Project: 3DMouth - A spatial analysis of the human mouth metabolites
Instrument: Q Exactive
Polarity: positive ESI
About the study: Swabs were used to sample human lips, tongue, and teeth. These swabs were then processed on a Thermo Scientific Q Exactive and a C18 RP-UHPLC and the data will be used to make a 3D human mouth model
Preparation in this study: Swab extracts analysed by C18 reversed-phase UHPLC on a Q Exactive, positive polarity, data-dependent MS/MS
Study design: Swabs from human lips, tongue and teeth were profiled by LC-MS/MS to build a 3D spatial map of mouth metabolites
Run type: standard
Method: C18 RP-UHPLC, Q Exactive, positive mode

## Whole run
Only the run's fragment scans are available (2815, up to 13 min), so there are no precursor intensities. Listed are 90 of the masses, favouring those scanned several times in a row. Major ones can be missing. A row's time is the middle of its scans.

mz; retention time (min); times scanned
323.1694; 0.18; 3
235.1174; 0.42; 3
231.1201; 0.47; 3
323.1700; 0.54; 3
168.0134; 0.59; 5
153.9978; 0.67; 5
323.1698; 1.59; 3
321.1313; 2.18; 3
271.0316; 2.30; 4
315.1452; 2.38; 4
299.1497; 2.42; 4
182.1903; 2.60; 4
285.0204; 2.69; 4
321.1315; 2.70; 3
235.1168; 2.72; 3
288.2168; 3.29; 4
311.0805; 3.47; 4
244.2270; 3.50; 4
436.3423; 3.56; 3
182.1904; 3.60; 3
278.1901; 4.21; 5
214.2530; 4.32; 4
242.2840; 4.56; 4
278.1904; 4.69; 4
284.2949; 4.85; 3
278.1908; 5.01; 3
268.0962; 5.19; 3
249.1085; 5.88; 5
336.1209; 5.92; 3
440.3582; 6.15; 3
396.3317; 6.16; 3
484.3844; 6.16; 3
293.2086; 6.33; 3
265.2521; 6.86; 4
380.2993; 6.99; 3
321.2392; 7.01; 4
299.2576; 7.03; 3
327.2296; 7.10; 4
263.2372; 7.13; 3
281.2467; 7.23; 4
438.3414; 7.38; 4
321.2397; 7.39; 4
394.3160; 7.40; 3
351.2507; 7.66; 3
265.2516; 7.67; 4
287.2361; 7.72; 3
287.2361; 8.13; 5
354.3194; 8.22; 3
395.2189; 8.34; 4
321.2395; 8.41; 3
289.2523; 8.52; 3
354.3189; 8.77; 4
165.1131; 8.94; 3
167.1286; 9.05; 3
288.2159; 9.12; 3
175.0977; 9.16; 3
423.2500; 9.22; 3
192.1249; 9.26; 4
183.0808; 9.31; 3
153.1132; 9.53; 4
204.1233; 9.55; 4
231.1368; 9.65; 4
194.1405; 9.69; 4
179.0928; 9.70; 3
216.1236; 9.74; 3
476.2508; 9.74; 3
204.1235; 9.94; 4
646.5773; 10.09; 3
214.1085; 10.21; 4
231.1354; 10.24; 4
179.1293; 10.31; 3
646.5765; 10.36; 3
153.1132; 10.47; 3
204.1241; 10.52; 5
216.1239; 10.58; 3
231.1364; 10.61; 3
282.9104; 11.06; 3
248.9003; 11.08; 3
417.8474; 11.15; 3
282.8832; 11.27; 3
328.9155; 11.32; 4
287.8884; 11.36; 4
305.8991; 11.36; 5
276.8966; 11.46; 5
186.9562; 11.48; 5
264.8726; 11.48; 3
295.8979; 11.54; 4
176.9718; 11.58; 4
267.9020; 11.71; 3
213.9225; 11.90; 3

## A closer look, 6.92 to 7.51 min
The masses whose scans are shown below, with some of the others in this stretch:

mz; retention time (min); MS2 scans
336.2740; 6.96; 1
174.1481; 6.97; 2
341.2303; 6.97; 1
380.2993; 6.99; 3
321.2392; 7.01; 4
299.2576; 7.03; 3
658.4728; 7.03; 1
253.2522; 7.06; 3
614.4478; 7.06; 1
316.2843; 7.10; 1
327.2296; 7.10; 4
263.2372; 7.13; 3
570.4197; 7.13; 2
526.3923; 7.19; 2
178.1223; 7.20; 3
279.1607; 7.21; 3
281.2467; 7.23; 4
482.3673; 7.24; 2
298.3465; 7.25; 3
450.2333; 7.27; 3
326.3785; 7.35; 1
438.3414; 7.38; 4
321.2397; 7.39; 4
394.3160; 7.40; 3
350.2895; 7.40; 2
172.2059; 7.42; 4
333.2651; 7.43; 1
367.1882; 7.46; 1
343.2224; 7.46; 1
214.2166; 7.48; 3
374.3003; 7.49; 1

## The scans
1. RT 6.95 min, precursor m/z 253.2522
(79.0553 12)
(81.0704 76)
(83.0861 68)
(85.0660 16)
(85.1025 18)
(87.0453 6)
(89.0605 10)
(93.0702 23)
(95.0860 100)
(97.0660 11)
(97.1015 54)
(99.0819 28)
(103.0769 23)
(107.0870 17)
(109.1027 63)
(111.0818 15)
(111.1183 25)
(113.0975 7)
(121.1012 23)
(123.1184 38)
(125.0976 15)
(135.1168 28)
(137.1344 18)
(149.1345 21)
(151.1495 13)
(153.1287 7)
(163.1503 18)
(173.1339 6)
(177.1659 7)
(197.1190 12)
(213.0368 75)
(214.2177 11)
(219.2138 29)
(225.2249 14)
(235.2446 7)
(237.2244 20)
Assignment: Composition C17H33O+; not identified further. This scan alone may not settle the call.
Peaks: 79.0553 C6H7+; 81.0704 C6H9+; 83.0861 C6H11+; 85.0660 C5H9O+; 85.1025 C6H13+; 93.0702 C7H9+; 95.0860 C7H11+; 97.0660 C6H9O+; 97.1015 C7H13+; 99.0819 C6H11O+; 107.0870 C8H11+; 109.1027 C8H13+; 111.0818 C7H11O+; 111.1183 C8H15+; 113.0975 C7H13O+; 121.1012 C9H13+; 123.1184 C9H15+; 125.0976 C8H13O+; 135.1168 C10H15+; 137.1344 C10H17+; 151.1495 C11H19+; 153.1287 C10H17O+; 219.2138 C16H27+; 235.2446 C17H31+; 237.2244 C16H29O+

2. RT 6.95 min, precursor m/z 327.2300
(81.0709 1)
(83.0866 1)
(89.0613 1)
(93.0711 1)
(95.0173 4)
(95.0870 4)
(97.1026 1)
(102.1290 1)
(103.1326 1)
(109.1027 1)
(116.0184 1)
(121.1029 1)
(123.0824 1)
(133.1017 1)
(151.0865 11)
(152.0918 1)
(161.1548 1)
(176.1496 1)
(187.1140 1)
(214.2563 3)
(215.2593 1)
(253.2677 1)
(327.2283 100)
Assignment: Ion formula probably C20H32NaO2+. This scan alone may not settle the call.

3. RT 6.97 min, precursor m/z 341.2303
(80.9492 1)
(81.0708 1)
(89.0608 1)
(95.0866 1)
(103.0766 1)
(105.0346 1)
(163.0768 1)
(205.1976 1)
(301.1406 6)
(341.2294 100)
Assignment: Composition C17H34NaO5+; not identified further. This ion alone may not settle the call.

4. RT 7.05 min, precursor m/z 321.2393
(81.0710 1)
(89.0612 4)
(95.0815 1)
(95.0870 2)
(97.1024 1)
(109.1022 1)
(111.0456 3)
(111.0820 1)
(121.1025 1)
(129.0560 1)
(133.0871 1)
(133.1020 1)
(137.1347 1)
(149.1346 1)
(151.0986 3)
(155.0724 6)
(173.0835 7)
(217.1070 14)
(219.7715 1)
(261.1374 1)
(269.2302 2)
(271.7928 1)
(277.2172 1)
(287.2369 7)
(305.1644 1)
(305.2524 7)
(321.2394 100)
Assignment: Ion formula probably C18H34NaO3+. This scan alone may not settle the call.

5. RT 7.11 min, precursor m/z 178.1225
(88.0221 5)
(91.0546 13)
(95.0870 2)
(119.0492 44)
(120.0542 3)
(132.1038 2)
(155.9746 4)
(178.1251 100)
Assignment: Composition C11H16NO+; not identified further. This scan alone may not settle the call.
Peaks: 91.0546 C7H7+; 95.0870 C7H11+; 119.0492 C8H7O+; 178.1251 precursor

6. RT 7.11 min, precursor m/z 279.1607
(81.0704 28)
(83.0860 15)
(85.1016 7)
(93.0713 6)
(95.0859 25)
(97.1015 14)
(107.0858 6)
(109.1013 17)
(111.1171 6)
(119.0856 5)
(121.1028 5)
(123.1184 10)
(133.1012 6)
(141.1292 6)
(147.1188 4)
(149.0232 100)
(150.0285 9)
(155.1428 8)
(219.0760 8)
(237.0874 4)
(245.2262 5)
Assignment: Likely formula C16H22O4 ([M+H]+, ion C16H23O4+). Class: Benzene and substituted derivatives.
Peaks: 81.0704 C6H9+; 83.0860 C6H11+; 85.1016 C6H13+; 93.0713 C7H9+; 95.0859 C7H11+; 97.1015 C7H13+; 107.0858 C8H11+; 109.1013 C8H13+; 111.1171 C8H15+; 119.0856 C9H11+; 121.1028 C9H13+; 123.1184 C9H15+; 133.1012 C10H13+; 141.1292 C9H17O+; 147.1188 C11H15+; 149.0232 C8H5O3+; 155.1428 C10H19O+

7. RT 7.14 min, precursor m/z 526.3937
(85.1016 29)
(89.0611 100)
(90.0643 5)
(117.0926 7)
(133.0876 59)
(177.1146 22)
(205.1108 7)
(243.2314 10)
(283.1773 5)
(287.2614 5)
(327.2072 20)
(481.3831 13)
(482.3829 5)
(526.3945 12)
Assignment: Likely formula C26H52O9 ([M+NH4]+, ion C26H56NO9+). Class: Carboxylic acids and derivatives.
Candidates for C26H52O9 [M+NH4]+, with the chance of each: CCCCCCCCCCCOCCOCCOCCOCCOCCOCCOCCOC=O (in silico): 0.14; other: 0.86
Peaks: 85.1016 C6H13+; 89.0611 C4H9O2+; 117.0926 C6H13O2+; 133.0876 C6H13O3+; 177.1146 C8H17O4+; 243.2314 C15H31O2+; 283.1773 C12H27O7+; 287.2614 C17H35O3+; 526.3945 precursor

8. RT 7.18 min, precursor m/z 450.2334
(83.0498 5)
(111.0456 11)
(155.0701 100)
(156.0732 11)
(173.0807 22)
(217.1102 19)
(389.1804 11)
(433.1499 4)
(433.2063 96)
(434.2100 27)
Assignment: [M+NH4]+ of C20H32O10, probably 1,4,7,14,17,20-hexaoxacyclohexacosane-8,13,21,26-tetrone, O=C1CCCCC(=O)OCCOCCOC(=O)CCCCC(=O)OCCOCCO1. Class: Carboxylic acids and derivatives.
Candidates for C20H32O10 [M+NH4]+, with the chance of each: 1,4,7,14,17,20-hexaoxacyclohexacosane-8,13,21,26-tetrone, O=C1CCCCC(=O)OCCOCCOC(=O)CCCCC(=O)OCCOCCO1: 0.74; other: 0.26
Peaks: 83.0498 C5H7O+; 111.0456 C6H7O2+; 155.0701 C8H11O3+; 173.0807 C8H13O4+; 389.1804 C18H29O9+; 433.2063 C20H33O10+

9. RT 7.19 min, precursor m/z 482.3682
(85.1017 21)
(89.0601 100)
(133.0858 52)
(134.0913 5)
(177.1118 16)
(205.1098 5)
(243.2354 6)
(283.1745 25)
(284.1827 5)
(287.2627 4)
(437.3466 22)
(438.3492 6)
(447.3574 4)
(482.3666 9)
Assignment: Likely formula C24H48O8 ([M+NH4]+, ion C24H52NO8+). Class: Carboxylic acids and derivatives.
Peaks: 85.1017 C6H13+; 89.0601 C4H9O2+; 133.0858 C6H13O3+; 177.1118 C8H17O4+; 205.1098 C9H17O5+; 243.2354 C15H31O2+; 283.1745 C12H27O7+; 437.3466 C23H49O7+; 482.3666 precursor

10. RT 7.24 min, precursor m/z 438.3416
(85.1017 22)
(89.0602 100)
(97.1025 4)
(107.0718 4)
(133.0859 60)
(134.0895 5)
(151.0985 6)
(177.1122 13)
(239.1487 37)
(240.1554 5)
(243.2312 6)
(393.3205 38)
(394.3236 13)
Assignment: Ion formula probably C22H48NO7+. The call may need more than this one scan.
Peaks: 85.1017 C6H13+; 89.0602 C4H9O2+; 97.1025 C7H13+; 107.0718 C4H11O3+; 133.0859 C6H13O3+; 151.0985 C6H15O4+; 177.1122 C8H17O4+; 239.1487 C10H23O6+; 243.2312 C15H31O2+; 393.3205 C21H45O6+

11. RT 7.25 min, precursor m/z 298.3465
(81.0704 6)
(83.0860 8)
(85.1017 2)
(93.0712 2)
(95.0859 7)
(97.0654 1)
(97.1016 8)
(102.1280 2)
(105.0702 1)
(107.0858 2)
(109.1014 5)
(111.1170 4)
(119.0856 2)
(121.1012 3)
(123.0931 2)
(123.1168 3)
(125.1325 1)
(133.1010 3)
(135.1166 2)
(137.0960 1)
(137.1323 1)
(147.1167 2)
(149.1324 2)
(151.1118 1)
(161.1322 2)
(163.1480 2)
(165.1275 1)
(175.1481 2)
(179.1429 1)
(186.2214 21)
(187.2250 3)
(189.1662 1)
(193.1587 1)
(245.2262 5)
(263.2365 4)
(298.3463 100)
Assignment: Ion formula probably C20H44N+. This scan alone may not settle the call.

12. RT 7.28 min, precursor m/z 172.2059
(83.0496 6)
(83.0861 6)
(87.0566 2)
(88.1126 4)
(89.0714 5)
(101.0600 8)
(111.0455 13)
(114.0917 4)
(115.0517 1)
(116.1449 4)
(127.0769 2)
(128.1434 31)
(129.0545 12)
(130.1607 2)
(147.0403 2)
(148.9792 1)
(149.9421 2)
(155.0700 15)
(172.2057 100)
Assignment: Ion formula probably C11H26N+. The call may need more than this one scan.

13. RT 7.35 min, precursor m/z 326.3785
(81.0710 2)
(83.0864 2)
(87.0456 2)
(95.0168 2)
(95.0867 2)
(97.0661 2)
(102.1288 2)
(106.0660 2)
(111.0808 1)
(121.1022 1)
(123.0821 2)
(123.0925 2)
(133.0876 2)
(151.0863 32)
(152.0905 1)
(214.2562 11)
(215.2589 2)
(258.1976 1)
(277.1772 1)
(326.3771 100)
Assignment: Small ions: 106.0660 C7H8N+, 102.1288 C6H16N+, 95.0867 C7H11+, 83.0864 C6H11+, 81.0710 C6H9+. Formula: undetermined. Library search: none.

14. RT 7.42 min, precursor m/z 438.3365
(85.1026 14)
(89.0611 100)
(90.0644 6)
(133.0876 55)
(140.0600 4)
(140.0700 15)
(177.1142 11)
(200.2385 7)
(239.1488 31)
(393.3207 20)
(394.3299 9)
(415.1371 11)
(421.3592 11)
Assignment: Small ions: 89.0611 C4H9O2+, 85.1026 C6H13+. Possible markers: 89.0611 (polyethylene glycol unit). Formula: undetermined. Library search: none.

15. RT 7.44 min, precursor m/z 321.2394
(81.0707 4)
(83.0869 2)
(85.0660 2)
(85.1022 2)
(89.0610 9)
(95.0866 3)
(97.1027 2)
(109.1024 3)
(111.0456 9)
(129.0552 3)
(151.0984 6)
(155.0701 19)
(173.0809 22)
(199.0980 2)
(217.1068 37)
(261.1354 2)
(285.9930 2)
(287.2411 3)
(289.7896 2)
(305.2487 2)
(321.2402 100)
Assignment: Ion formula probably C18H34NaO3+. This scan alone may not settle the call.

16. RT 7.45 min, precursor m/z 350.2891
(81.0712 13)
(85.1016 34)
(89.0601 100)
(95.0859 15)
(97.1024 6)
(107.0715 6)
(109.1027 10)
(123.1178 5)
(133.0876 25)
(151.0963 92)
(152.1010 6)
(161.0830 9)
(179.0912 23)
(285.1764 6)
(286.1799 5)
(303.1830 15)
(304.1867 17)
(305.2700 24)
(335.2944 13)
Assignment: Composition C18H40NO5+; not identified further. This ion alone may not settle the call.
Peaks: 81.0712 C6H9+; 85.1016 C6H13+; 95.0859 C7H11+; 97.1024 C7H13+; 107.0715 C4H11O3+; 109.1027 C8H13+; 123.1178 C9H15+; 151.0963 C6H15O4+; 161.0830 C7H13O4+; 179.0912 C7H15O5+; 305.2700 C17H37O4+

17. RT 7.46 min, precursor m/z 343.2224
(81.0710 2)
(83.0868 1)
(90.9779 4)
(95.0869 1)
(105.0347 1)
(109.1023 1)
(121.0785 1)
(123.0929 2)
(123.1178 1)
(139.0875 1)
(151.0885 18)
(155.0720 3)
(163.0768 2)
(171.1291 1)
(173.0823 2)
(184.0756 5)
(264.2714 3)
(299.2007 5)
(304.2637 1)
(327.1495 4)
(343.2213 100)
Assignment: Small ions: 123.0929 C7H11N2+, 109.1023 C8H13+, 95.0869 C7H11+, 83.0868 C6H11+, 81.0710 C6H9+. Formula candidates: C17H31N2O5+, score 0.25. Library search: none.

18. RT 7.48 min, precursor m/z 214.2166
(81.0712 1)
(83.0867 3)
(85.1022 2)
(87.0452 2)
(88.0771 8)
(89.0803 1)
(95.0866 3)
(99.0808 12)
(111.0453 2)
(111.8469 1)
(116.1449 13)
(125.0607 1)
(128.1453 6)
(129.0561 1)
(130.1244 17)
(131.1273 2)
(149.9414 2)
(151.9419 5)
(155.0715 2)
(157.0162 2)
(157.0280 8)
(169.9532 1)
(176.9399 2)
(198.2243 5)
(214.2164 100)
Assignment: Likely formula C13H27NO ([M+H]+, ion C13H28NO+). This scan alone may not settle the call.
Peaks: 81.0712 C6H9+; 83.0867 C6H11+; 85.1022 C6H13+; 88.0771 C4H10NO+; 95.0866 C7H11+; 99.0808 C6H11O+; 116.1449 C7H18N+; 128.1453 C8H18N+; 130.1244 C7H16NO+; 214.2164 precursor

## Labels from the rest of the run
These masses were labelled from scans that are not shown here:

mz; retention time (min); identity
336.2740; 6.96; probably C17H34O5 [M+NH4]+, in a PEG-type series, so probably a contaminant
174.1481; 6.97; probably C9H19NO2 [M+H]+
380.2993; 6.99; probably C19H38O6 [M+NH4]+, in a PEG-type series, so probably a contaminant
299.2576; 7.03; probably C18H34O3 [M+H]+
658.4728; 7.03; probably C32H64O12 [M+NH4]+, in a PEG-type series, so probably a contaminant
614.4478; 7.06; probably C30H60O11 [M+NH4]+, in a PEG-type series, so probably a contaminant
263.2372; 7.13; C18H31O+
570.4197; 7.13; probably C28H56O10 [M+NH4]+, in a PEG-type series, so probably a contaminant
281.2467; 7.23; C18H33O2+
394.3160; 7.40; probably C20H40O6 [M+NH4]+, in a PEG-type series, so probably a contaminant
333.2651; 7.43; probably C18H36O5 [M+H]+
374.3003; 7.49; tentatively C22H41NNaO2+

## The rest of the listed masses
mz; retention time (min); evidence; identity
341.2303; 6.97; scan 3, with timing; probably [M+Na]+ of the molecule that gives 336.2740 (C17H34O5), in a PEG-type series, so probably a contaminant
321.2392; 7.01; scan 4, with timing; probably [M+Na]+ of the molecule that gives 299.2576 (C18H34O3)
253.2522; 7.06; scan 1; probably C17H33O+
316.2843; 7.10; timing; probably [M+NH4]+ of the molecule that gives 299.2576 (C18H34O3)
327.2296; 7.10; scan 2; tentatively C20H32NaO2+
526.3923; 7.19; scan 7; probably C26H52O9 [M+NH4]+, in a PEG-type series, so probably a contaminant
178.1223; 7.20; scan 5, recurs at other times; probably C11H16NO+ (perhaps background, or a peak's tail)
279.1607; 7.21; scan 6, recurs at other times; probably C16H22O4 [M+H]+ (perhaps background, or a peak's tail)
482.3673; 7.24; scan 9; probably C24H48O8 [M+NH4]+, in a PEG-type series, so probably a contaminant
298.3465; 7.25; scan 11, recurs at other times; tentatively C20H44N+ (perhaps background, or a peak's tail)
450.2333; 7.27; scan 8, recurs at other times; likely 1,4,7,14,17,20-hexaoxacyclohexacosane-8,13,21,26-tetrone, C20H32O10 [M+NH4]+, usually a lab contaminant (perhaps background, or a peak's tail)
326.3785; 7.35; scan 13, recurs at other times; no label (perhaps background, or a peak's tail)
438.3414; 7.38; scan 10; tentatively C22H48NO7+, in a PEG-type series, so probably a contaminant
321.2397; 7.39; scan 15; tentatively C18H34NaO3+
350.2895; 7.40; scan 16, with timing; probably [M+NH4]+ of the molecule that gives 333.2651 (C18H36O5)
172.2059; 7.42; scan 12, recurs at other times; tentatively C11H26N+ (perhaps background, or a peak's tail)
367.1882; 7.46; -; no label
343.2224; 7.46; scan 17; no label
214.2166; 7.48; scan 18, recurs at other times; probably C13H27NO [M+H]+ (perhaps background, or a peak's tail)

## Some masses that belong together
- At 6.96 min, 2 masses probably come from one molecule, C17H34O5, in a PEG-type series, so probably a contaminant: 336.2740 [M+NH4]+ and 341.2303 [M+Na]+.
- At 7.03 min, 3 masses probably come from one molecule, C18H34O3: 299.2576 [M+H]+, 321.2392 [M+Na]+ and 316.2843 [M+NH4]+.
- At 7.43 min, 2 masses probably come from one molecule, C18H36O5: 333.2651 [M+H]+ and 350.2895 [M+NH4]+.